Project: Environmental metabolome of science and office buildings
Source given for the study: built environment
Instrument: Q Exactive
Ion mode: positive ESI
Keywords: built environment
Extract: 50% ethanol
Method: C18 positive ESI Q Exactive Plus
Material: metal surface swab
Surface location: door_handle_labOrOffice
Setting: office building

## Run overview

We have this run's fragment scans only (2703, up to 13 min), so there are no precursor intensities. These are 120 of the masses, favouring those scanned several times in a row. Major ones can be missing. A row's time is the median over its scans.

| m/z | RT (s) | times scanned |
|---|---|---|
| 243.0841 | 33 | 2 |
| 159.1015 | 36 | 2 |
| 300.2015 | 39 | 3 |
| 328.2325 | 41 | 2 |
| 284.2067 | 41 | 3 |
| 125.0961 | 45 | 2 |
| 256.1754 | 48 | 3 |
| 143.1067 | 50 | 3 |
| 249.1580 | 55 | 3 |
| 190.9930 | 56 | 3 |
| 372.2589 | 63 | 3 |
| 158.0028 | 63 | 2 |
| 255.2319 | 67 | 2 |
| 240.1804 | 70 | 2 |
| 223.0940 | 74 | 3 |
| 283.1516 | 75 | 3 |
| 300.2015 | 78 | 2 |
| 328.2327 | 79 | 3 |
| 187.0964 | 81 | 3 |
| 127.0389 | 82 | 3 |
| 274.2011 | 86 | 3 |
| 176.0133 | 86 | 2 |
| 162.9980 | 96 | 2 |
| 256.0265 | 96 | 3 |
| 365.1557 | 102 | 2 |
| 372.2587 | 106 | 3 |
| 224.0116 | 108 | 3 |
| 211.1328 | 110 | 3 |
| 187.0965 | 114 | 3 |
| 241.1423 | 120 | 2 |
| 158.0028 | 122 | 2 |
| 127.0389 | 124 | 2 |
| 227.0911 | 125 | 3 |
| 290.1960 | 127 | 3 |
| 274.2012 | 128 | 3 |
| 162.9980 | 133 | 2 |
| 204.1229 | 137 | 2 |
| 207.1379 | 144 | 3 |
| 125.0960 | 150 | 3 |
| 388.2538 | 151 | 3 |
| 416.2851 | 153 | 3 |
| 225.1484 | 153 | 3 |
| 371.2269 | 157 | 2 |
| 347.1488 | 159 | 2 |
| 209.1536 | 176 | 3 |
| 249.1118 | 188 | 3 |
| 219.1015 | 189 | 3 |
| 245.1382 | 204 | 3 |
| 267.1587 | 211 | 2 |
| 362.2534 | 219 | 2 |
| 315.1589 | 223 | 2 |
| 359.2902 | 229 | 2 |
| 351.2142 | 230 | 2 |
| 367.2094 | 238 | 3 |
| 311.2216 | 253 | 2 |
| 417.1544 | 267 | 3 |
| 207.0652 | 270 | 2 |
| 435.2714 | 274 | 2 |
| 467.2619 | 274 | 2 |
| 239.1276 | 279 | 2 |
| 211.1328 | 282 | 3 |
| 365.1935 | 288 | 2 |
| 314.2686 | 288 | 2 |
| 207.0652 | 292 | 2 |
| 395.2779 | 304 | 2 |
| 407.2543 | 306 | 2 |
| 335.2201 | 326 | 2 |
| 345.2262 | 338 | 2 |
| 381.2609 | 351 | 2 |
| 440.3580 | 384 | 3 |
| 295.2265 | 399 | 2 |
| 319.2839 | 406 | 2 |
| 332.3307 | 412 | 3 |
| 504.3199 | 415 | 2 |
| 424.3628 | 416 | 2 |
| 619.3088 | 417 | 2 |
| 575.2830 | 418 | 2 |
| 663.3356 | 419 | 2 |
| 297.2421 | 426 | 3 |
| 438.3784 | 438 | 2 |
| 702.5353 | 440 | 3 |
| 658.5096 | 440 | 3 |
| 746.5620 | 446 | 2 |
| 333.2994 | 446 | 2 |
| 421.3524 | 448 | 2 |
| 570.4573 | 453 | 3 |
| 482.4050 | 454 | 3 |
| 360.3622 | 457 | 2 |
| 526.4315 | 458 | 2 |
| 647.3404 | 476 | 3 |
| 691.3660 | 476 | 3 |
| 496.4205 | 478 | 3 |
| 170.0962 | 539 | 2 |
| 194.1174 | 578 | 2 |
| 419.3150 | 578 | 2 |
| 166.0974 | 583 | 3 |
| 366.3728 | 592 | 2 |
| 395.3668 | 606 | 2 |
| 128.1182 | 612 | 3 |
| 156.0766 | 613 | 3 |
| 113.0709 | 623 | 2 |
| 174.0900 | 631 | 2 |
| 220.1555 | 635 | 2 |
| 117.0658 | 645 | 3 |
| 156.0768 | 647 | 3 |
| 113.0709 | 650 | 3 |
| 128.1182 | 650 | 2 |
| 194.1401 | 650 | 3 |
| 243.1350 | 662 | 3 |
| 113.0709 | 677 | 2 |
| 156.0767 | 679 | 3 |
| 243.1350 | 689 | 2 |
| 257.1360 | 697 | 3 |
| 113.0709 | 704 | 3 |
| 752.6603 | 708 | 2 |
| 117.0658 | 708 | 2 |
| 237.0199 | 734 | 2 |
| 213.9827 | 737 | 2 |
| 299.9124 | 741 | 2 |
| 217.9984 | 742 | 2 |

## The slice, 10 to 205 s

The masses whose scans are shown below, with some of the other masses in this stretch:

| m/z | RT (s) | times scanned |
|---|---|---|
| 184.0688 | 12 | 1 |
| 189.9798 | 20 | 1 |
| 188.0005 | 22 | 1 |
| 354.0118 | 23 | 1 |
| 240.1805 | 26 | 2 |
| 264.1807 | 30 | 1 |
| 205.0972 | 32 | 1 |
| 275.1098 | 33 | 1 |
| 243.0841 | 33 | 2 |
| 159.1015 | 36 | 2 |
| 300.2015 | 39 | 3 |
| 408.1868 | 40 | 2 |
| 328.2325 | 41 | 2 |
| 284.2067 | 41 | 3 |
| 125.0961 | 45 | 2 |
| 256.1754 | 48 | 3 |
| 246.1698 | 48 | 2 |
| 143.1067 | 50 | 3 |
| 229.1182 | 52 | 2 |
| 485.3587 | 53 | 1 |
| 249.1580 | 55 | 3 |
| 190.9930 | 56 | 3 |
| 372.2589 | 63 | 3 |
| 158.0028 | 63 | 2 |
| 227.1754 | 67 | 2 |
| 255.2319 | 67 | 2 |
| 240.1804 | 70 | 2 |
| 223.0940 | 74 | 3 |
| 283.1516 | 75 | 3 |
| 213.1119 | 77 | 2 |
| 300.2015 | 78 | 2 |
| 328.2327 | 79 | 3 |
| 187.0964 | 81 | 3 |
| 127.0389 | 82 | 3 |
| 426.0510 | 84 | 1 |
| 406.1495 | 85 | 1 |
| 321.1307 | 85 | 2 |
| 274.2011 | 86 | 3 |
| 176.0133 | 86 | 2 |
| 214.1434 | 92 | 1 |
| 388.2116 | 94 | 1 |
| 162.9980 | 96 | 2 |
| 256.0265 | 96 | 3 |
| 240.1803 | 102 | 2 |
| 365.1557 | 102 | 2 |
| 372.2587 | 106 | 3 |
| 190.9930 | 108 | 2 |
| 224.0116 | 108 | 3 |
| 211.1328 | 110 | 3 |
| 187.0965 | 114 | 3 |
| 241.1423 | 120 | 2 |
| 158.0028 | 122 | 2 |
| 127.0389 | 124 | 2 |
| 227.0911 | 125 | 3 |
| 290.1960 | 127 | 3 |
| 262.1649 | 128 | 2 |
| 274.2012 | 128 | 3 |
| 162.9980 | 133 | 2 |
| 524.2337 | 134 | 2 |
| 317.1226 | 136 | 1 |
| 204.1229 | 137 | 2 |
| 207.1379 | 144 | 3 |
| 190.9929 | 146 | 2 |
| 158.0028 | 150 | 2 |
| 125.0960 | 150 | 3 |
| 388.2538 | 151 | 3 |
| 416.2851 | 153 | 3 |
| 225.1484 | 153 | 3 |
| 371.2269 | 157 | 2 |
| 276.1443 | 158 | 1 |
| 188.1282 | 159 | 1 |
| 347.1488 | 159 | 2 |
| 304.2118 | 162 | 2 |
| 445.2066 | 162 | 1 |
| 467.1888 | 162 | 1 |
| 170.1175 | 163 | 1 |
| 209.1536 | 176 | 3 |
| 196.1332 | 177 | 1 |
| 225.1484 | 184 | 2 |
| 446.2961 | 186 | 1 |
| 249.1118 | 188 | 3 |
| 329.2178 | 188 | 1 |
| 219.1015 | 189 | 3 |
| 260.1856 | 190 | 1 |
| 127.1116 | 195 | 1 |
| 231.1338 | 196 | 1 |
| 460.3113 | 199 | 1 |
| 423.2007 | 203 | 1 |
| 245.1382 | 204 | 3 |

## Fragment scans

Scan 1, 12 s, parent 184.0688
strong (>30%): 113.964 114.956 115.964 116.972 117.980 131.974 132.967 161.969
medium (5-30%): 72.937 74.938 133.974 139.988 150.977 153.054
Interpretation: No formula scored well. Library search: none.

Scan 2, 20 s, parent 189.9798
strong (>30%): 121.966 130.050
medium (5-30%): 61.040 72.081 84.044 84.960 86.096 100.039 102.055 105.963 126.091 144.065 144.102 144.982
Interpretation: Likely inorganic or metal-containing ion. A better scan would help confirm this.

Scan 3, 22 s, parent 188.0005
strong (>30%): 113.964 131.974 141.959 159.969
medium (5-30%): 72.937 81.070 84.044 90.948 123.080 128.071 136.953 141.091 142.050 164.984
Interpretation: Reads as iron adduct ion (FeC5H10NO3+).

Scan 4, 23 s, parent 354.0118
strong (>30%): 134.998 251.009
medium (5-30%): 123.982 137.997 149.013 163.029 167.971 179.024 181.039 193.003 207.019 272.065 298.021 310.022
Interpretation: Reads as iron adduct ion (FeC9H16NO10+).

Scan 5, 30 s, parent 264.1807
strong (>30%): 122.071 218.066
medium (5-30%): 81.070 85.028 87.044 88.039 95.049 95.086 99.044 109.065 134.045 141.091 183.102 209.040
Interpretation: Ion C12H26NO5+, likely [M+H]+ of C12H25NO5; structure open. A better scan would help confirm this.
Peak formulas, by exact mass: 81.070 C6H9+; 85.028 C4H5O2+; 87.044 C4H7O2+; 88.039 C3H6NO2+; 95.049 C6H7O+; 95.086 C7H11+; 99.044 C5H7O2+; 109.065 C7H9O+; 134.045 C4H8NO4+; 141.091 C8H13O2+; 183.102 C10H15O3+

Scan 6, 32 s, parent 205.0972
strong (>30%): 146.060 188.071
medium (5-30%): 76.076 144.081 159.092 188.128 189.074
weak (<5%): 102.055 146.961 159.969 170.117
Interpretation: Ion C11H13N2O2+, likely [M+H]+ of C11H12N2O2; structure open.
Peak formulas, by exact mass: 102.055 C4H8NO2+; 144.081 C10H10N+; 146.060 C9H8NO+; 159.092 C10H11N2+; 188.071 C11H10NO2+
Structure candidates for C11H12N2O2 [M+H]+, most likely first: 42% Tryptophan, NC(Cc1c[nH]c2ccccc12)C(=O)O; 5% 2-(1H-indol-3-ylmethylamino)acetic acid, O=C(O)CNCc1c[nH]c2ccccc12; 53% other

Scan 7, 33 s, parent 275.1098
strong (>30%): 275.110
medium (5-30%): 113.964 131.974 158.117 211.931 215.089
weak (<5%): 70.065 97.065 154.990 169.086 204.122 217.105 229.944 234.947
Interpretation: Neutral losses: C2H4O2 to 215.089. Low-mass fragments fit 97.065 C6H9O+, 70.065 C4H8N+. Possible markers: 70.065 (proline immonium). No formula scored well. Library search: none.

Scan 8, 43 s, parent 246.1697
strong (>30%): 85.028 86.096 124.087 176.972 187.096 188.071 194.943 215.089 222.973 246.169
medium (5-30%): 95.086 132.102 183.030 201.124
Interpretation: Best ion formula, uncertain: C12H24NO4+.

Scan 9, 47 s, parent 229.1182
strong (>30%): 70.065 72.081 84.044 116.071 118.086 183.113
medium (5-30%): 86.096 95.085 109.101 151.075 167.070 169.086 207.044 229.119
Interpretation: The ion is C10H17N2O4+. Likely class: Carboxylic acids and derivatives.
Peak formulas, by exact mass: 70.065 C4H8N+; 72.081 C4H10N+; 84.044 C4H6NO+; 86.096 C5H12N+; 95.085 C7H11+; 109.101 C8H13+; 116.071 C5H10NO2+; 118.086 C5H12NO2+; 151.075 C9H11O2+; 167.070 C9H11O3+; 169.086 C9H13O3+; 183.113 C9H15N2O2+; 229.119 precursor

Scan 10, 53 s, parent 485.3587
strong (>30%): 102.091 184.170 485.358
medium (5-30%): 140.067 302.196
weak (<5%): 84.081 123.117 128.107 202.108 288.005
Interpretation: Ion C26H49N2O6+, likely [M+H]+ of C26H48N2O6; structure open.
Peak formulas, by exact mass: 102.091 C5H12NO+; 123.117 C9H15+; 128.107 C7H14NO+; 184.170 C11H22NO+; 202.108 C9H16NO4+; 302.196 C15H28NO5+; 485.358 precursor
Structure candidates for C26H48N2O6 [M+H]+, most likely first: 49% CC1(C)CC(OC(=O)CCC(=O)OC2CC(C)(C)N(CCO)C(C)(C)C2)CC(C)(C)N1CCO; 5% CCON1C(C)(C)CC(OC(=O)CCC(=O)OC2CC(C)(C)N(OCC)C(C)(C)C2)CC1(C)C; 46% other

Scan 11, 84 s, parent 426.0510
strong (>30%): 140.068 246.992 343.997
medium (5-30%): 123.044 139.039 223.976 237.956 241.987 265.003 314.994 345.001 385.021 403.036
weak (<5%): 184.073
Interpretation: Low-mass fragments fit 139.039 C7H7O3+, 123.044 C7H7O2+. No formula scored well. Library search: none.

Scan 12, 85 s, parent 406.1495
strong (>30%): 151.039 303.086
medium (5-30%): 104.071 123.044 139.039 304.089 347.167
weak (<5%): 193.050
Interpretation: Ion C20H24NO8+, likely [M+H]+ of C20H23NO8; structure open.
Peak formulas, by exact mass: 104.071 C4H10NO2+; 123.044 C7H7O2+; 139.039 C7H7O3+; 151.039 C8H7O3+; 193.050 C10H9O4+; 303.086 C16H15O6+
Structure candidates for C20H23NO8 [M+H]+, most likely first: 20% O=C(O)CCCNCc1c(O)cc(O)c2c1OC(c1ccc(O)c(O)c1)C(O)C2 (in silico); 80% other

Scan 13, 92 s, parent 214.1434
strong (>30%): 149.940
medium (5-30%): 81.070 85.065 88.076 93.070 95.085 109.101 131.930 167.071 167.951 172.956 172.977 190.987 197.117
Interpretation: Ion C11H20NO3+, likely [M+NH4]+ of C11H16O3; structure open. Much of the strong signal is not assigned to this ion.

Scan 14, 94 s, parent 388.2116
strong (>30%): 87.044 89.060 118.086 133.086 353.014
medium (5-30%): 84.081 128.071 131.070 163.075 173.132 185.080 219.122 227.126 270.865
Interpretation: Best ion formula, uncertain: C22H30NO5+. A better scan would help confirm this.
Peak formulas, by exact mass: 84.081 C5H10N+; 87.044 C4H7O2+; 118.086 C5H12NO2+; 128.071 C6H10NO2+; 131.070 C6H11O3+; 163.075 C10H11O2+; 173.132 C13H17+; 185.080 C9H13O4+; 219.122 C10H19O5+

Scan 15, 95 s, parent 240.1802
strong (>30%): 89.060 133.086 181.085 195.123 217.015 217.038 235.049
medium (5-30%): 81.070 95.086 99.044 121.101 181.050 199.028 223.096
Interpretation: Ion C10H26NO5+, likely [M+NH4]+ of C10H22O5; structure open. A better scan would help confirm this.
Peak formulas, by exact mass: 81.070 C6H9+; 89.060 C4H9O2+; 95.086 C7H11+; 99.044 C5H7O2+; 121.101 C9H13+; 195.123 C8H19O5+

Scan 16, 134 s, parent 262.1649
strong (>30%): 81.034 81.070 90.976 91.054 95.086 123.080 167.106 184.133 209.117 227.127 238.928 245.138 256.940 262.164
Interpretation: The ion is C12H24NO5+.
Peak formulas, by exact mass: 81.034 C5H5O+; 81.070 C6H9+; 91.054 C7H7+; 95.086 C7H11+; 123.080 C8H11O+; 167.106 C10H15O2+; 184.133 C10H18NO2+; 209.117 C12H17O3+; 227.127 C12H19O4+; 245.138 C12H21O5+; 262.164 precursor

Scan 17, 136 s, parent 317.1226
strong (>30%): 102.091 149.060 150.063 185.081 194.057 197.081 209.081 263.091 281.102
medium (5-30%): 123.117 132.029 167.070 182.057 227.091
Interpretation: Ion C14H21O8+, likely [M+H]+ of C14H20O8; structure open.
Peak formulas, by exact mass: 123.117 C9H15+; 149.060 C9H9O2+; 167.070 C9H11O3+; 182.057 C9H10O4+•; 185.081 C9H13O4+; 194.057 C10H10O4+•; 197.081 C10H13O4+; 209.081 C11H13O4+; 227.091 C11H15O5+; 263.091 C14H15O5+; 281.102 C14H17O6+

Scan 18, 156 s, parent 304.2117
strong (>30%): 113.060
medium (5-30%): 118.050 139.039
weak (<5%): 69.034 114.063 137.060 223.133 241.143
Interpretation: Best ion formula, uncertain: C15H30NO5+.
Peak formulas, by exact mass: 113.060 C6H9O2+; 139.039 C7H7O3+; 241.143 C13H21O4+

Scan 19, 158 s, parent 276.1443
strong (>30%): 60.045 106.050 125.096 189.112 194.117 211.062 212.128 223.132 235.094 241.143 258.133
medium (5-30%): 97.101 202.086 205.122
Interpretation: Ion C12H22NO6+, likely [M+H]+ of C12H21NO6; structure open.
Peak formulas, by exact mass: 60.045 C2H6NO+; 97.101 C7H13+; 106.050 C3H8NO3+; 125.096 C8H13O+; 189.112 C9H17O4+; 194.117 C11H16NO2+; 212.128 C11H18NO3+; 258.133 C12H20NO5+
Structure candidates for C12H21NO6 [M+H]+, most likely first: 19% O=C(O)CCCCCCCC(=O)NC(CO)C(=O)O (in silico); 81% other

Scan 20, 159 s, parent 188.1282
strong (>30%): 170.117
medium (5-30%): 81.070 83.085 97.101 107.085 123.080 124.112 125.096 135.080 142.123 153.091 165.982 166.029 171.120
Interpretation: [M+H]+ of C9H17NO3; best candidate, uncertain: 9-amino-9-oxononanoic acid, NC(=O)CCCCCCCC(=O)O. Likely class: Fatty Acyls.
Peak formulas, by exact mass: 81.070 C6H9+; 83.085 C6H11+; 97.101 C7H13+; 107.085 C8H11+; 123.080 C8H11O+; 124.112 C8H14N+; 125.096 C8H13O+; 135.080 C9H11O+; 142.123 C8H16NO+; 153.091 C9H13O2+; 170.117 C9H16NO2+
Structure candidates for C9H17NO3 [M+H]+, most likely first: 51% 9-amino-9-oxononanoic acid, NC(=O)CCCCCCCC(=O)O; 7% 8-amino-7-oxononanoic acid, CC(N)C(=O)CCCCCC(=O)O; 5% 8-amino-2-methyl-8-oxooctanoic acid, CC(CCCCCC(N)=O)C(=O)O; 37% other

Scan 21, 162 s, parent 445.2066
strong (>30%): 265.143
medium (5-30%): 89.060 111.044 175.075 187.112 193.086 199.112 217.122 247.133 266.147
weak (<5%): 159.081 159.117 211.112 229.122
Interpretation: C21H32O10, [M+H]+, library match (level 2). SMILES C12(C)CC(OC3OC(CO)C(O)C(O)C3O)CC(C)(CO1)C2(O)C=CC(C)=CC(=O)O Isomers are not excluded.
Peak formulas, by exact mass: 111.044 C6H7O2+; 159.081 C11H11O+; 159.117 C12H15+; 175.075 C11H11O2+; 187.112 C13H15O+; 193.086 C11H13O3+; 199.112 C14H15O+; 211.112 C15H15O+; 217.122 C14H17O2+; 229.122 C15H17O2+; 247.133 C15H19O3+; 265.143 C15H21O4+

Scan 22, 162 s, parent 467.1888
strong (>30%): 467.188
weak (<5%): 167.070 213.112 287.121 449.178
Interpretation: Elutes with scan 21, and the two masses fit one molecule, C21H32O10, as [M+H]+ there and [M+Na]+ here. So this ion is probably C21H32NaO10+.
Peak formulas, by exact mass: 167.070 C9H11O3+; 213.112 C11H17O4+; 449.178 C21H30NaO9+; 467.188 precursor

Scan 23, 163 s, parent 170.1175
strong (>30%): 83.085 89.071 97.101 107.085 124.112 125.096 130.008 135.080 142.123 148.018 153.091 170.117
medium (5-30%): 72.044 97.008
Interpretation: Appears at about the same time as scan 20, and together they fit one molecule, C9H17NO3, as [M+H]+ there and [M+H-H2O]+ here. That would make the ion C9H16NO2+.
Peak formulas, by exact mass: 72.044 C3H6NO+; 83.085 C6H11+; 97.101 C7H13+; 107.085 C8H11+; 124.112 C8H14N+; 125.096 C8H13O+; 135.080 C9H11O+; 142.123 C8H16NO+; 153.091 C9H13O2+; 170.117 precursor

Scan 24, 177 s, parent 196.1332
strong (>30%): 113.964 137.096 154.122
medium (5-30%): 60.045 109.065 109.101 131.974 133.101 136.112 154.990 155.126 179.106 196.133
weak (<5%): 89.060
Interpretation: The ion is C11H18NO2+.
Peak formulas, by exact mass: 60.045 C2H6NO+; 109.065 C7H9O+; 109.101 C8H13+; 133.101 C10H13+; 136.112 C9H14N+; 137.096 C9H13O+; 154.122 C9H16NO+; 179.106 C11H15O2+; 196.133 precursor

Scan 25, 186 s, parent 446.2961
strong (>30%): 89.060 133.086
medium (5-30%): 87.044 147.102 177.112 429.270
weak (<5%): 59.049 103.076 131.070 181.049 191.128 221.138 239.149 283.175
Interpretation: Ion C19H44NO10+, likely [M+NH4]+ of C19H40O10; structure open.
Peak formulas, by exact mass: 59.049 C3H7O+; 87.044 C4H7O2+; 89.060 C4H9O2+; 133.086 C6H13O3+; 147.102 C7H15O3+; 177.112 C8H17O4+; 181.049 C9H9O4+; 239.149 C10H23O6+; 283.175 C12H27O7+; 429.270 C19H41O10+
Structure candidates for C19H40O10 [M+NH4]+, most likely first: 27% CC(O)COCCOCCOCCOCCOCCOCCOCCOCCO; 9% CC(CO)OCCOCCOCCOCCOCCOCCOCCOCCO (in silico); 7% nonaethylene glycol monomethyl ether, COCCOCCOCCOCCOCCOCCOCCOCCOCCO; 4% OCCCOCCOCCOCCOCCOCCOCCOCCOCCO (in silico); 53% other

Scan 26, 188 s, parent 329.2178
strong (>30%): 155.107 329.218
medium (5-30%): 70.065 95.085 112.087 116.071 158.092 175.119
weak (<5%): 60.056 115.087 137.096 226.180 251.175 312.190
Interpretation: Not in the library, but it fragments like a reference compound (CCCC=CC(=O)NC(CCCNC(=N)N)C(=O)O) offset by +58.0419 = +C3H6O. That gives C15H28N4O4 ([M+H]+). The formula is firmer than the structure.
Peak formulas, by exact mass: 70.065 C4H8N+; 112.087 C5H10N3+; 115.087 C5H11N2O+; 116.071 C5H10NO2+; 137.096 C9H13O+; 155.107 C9H15O2+; 158.092 C6H12N3O2+; 175.119 C6H15N4O2+; 226.180 C13H24NO2+; 251.175 C14H23N2O2+; 329.218 precursor

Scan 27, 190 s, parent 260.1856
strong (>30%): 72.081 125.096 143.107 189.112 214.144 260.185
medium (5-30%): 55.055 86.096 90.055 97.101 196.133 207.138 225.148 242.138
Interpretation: The ion is C13H26NO4+.
Peak formulas, by exact mass: 55.055 C4H7+; 72.081 C4H10N+; 86.096 C5H12N+; 90.055 C3H8NO2+; 97.101 C7H13+; 125.096 C8H13O+; 143.107 C8H15O2+; 189.112 C9H17O4+; 196.133 C11H18NO2+; 207.138 C13H19O2+; 214.144 C11H20NO3+; 225.148 C13H21O3+; 260.185 precursor

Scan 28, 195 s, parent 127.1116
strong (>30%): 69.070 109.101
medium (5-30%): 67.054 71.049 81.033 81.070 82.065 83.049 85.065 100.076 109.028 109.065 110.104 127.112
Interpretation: Ion C8H15O+, likely [M+H]+ of C8H14O; structure open.
Peak formulas, by exact mass: 67.054 C5H7+; 69.070 C5H9+; 71.049 C4H7O+; 81.070 C6H9+; 83.049 C5H7O+; 85.065 C5H9O+; 109.101 C8H13+; 127.112 precursor
Structure candidates for C8H14O [M+H]+, most likely first: 9% sulcatone, CC(=O)CCC=C(C)C; 5% 5-Methyl-5-hepten-2-one, CC=C(C)CCC(C)=O; 5% 4,5-dimethylhex-4-en-2-one, CC(=O)CC(C)=C(C)C; 3% 5-Octen-2-one, CCC=CCCC(C)=O; 78% other

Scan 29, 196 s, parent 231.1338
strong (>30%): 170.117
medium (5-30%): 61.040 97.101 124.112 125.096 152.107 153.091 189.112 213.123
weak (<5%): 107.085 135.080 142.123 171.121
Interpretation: The ion is C10H19N2O4+.
Peak formulas, by exact mass: 97.101 C7H13+; 107.085 C8H11+; 124.112 C8H14N+; 125.096 C8H13O+; 152.107 C9H14NO+; 153.091 C9H13O2+; 170.117 C9H16NO2+; 189.112 C9H17O4+; 213.123 C10H17N2O3+

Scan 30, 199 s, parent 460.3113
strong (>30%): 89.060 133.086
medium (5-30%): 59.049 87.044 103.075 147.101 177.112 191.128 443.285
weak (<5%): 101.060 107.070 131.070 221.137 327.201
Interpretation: Ion C20H46NO10+, likely [M+NH4]+ of C20H42O10; structure open.
Peak formulas, by exact mass: 59.049 C3H7O+; 87.044 C4H7O2+; 89.060 C4H9O2+; 103.075 C5H11O2+; 133.086 C6H13O3+; 147.101 C7H15O3+; 177.112 C8H17O4+; 191.128 C9H19O4+; 327.201 C14H31O8+; 443.285 C20H43O10+
Structure candidates for C20H42O10 [M+NH4]+, most likely first: 9% CC(O)COC(C)COCCOCCOCCOCCOCCOCCOCCO (in silico); 6% CC(CO)OCC(C)OCCOCCOCCOCCOCCOCCOCCO (in silico); 85% other

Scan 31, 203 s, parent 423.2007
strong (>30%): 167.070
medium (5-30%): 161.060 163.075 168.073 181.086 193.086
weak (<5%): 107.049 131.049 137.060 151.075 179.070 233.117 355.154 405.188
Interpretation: The ion is C22H31O8+.
Peak formulas, by exact mass: 107.049 C7H7O+; 131.049 C9H7O+; 137.060 C8H9O2+; 161.060 C10H9O2+; 163.075 C10H11O2+; 167.070 C9H11O3+; 181.086 C10H13O3+; 193.086 C11H13O3+; 355.154 C21H23O5+

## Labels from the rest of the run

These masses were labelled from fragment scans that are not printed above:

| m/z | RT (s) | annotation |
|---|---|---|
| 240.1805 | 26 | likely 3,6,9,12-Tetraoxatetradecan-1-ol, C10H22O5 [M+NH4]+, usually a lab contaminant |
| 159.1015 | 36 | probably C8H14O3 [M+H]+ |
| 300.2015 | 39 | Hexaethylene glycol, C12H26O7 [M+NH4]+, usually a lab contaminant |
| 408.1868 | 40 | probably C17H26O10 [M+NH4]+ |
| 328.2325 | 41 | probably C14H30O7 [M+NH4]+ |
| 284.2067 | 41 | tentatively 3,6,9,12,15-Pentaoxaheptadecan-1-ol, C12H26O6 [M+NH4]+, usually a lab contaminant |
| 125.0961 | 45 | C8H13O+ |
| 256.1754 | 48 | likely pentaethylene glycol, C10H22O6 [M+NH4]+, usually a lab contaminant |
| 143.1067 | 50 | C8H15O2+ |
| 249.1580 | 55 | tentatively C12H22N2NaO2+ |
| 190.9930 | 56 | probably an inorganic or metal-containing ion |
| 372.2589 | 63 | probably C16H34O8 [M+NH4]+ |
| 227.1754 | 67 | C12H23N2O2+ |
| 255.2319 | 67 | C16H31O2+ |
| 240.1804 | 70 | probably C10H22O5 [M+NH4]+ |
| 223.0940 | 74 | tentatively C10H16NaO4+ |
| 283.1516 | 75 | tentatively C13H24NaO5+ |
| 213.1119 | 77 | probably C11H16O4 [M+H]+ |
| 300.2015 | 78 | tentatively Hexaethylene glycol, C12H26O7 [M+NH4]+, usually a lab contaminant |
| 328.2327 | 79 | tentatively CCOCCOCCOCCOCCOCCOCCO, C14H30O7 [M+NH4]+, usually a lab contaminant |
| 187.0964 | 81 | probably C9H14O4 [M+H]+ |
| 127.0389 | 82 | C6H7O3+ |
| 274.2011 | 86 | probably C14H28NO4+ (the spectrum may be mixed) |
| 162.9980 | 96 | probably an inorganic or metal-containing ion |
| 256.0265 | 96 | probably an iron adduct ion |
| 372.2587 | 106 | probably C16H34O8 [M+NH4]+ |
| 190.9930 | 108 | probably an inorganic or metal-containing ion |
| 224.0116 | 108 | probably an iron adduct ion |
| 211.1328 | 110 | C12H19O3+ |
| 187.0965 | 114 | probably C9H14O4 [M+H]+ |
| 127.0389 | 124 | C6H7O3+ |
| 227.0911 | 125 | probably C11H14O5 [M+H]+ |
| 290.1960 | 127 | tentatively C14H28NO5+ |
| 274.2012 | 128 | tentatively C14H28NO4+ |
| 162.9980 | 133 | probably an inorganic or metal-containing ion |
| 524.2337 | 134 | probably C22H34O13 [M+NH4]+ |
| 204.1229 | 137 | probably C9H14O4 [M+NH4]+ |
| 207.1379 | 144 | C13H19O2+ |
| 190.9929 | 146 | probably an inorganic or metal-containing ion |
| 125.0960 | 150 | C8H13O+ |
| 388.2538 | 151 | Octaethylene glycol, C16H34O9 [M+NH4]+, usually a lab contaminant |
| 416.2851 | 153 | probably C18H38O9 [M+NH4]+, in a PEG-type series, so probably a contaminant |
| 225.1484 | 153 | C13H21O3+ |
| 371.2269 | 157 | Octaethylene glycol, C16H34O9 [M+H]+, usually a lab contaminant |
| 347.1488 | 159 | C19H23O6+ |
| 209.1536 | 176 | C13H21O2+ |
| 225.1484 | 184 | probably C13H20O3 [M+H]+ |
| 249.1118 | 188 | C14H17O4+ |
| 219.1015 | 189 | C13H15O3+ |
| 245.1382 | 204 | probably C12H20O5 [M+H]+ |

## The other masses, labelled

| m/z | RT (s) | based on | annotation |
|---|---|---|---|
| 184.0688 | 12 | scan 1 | no label |
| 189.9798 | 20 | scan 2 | probably an inorganic or metal-containing ion |
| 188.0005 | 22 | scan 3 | probably an iron adduct ion |
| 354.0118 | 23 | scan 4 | probably an iron adduct ion |
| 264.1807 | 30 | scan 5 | probably C12H25NO5 [M+H]+ |
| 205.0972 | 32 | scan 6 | probably C11H12N2O2 [M+H]+ |
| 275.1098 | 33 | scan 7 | no label |
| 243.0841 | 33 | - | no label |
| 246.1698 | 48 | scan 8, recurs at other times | tentatively C12H24NO4+ (perhaps background, or a peak's tail) |
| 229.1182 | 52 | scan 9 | C10H17N2O4+ |
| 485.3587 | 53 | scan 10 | probably C26H48N2O6 [M+H]+ |
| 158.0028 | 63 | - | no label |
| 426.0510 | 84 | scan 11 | no label |
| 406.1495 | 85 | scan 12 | probably C20H23NO8 [M+H]+ |
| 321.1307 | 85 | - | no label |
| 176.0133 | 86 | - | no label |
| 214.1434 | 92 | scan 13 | probably C11H16O3 [M+NH4]+ (the spectrum may be mixed) |
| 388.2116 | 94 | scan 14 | tentatively C22H30NO5+ |
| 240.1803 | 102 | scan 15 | probably C10H22O5 [M+NH4]+ |
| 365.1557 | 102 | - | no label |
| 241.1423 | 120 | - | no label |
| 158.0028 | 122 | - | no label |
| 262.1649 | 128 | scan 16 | C12H24NO5+ |
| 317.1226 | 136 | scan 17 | probably C14H20O8 [M+H]+ |
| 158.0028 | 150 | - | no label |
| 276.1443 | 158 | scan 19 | probably C12H21NO6 [M+H]+ |
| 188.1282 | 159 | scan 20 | tentatively 9-amino-9-oxononanoic acid, C9H17NO3 [M+H]+ |
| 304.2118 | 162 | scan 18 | tentatively C15H30NO5+ |
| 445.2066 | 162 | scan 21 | putatively CC(C=CC1(O)C2(C)COC1(C)CC(OC1OC(CO)C(O)C(O)C1O)C2)=CC(=O)O or an isomer, C21H32O10 [M+H]+ |
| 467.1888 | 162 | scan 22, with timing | probably [M+Na]+ of the molecule that gives 445.2066 (C21H32O10) |
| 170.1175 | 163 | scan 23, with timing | probably [M+H-H2O]+ of the molecule that gives 188.1282 (tentatively 9-amino-9-oxononanoic acid) |
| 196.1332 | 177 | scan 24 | C11H18NO2+ |
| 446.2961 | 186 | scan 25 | probably C19H40O10 [M+NH4]+, in a PEG-type series, so probably a contaminant |
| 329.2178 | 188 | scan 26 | probably C15H28N4O4 [M+H]+ |
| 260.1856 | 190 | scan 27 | C13H26NO4+ |
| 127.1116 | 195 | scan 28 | probably C8H14O [M+H]+ |
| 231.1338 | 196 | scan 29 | C10H19N2O4+ |
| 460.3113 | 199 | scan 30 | probably C20H42O10 [M+NH4]+, in a PEG-type series, so probably a contaminant |
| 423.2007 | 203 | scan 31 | C22H31O8+ |

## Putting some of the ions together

- At 159 s, 2 masses probably come from one molecule, tentatively 9-amino-9-oxononanoic acid (C9H17NO3): 188.1282 [M+H]+ and 170.1175 [M+H-H2O]+.
- At 162 s, 2 masses probably come from one molecule, putatively CC(C=CC1(O)C2(C)COC1(C)CC(OC1OC(CO)C(O)C(O)C1O)C2)=CC(=O)O or an isomer (C21H32O10): 445.2066 [M+H]+ and 467.1888 [M+Na]+.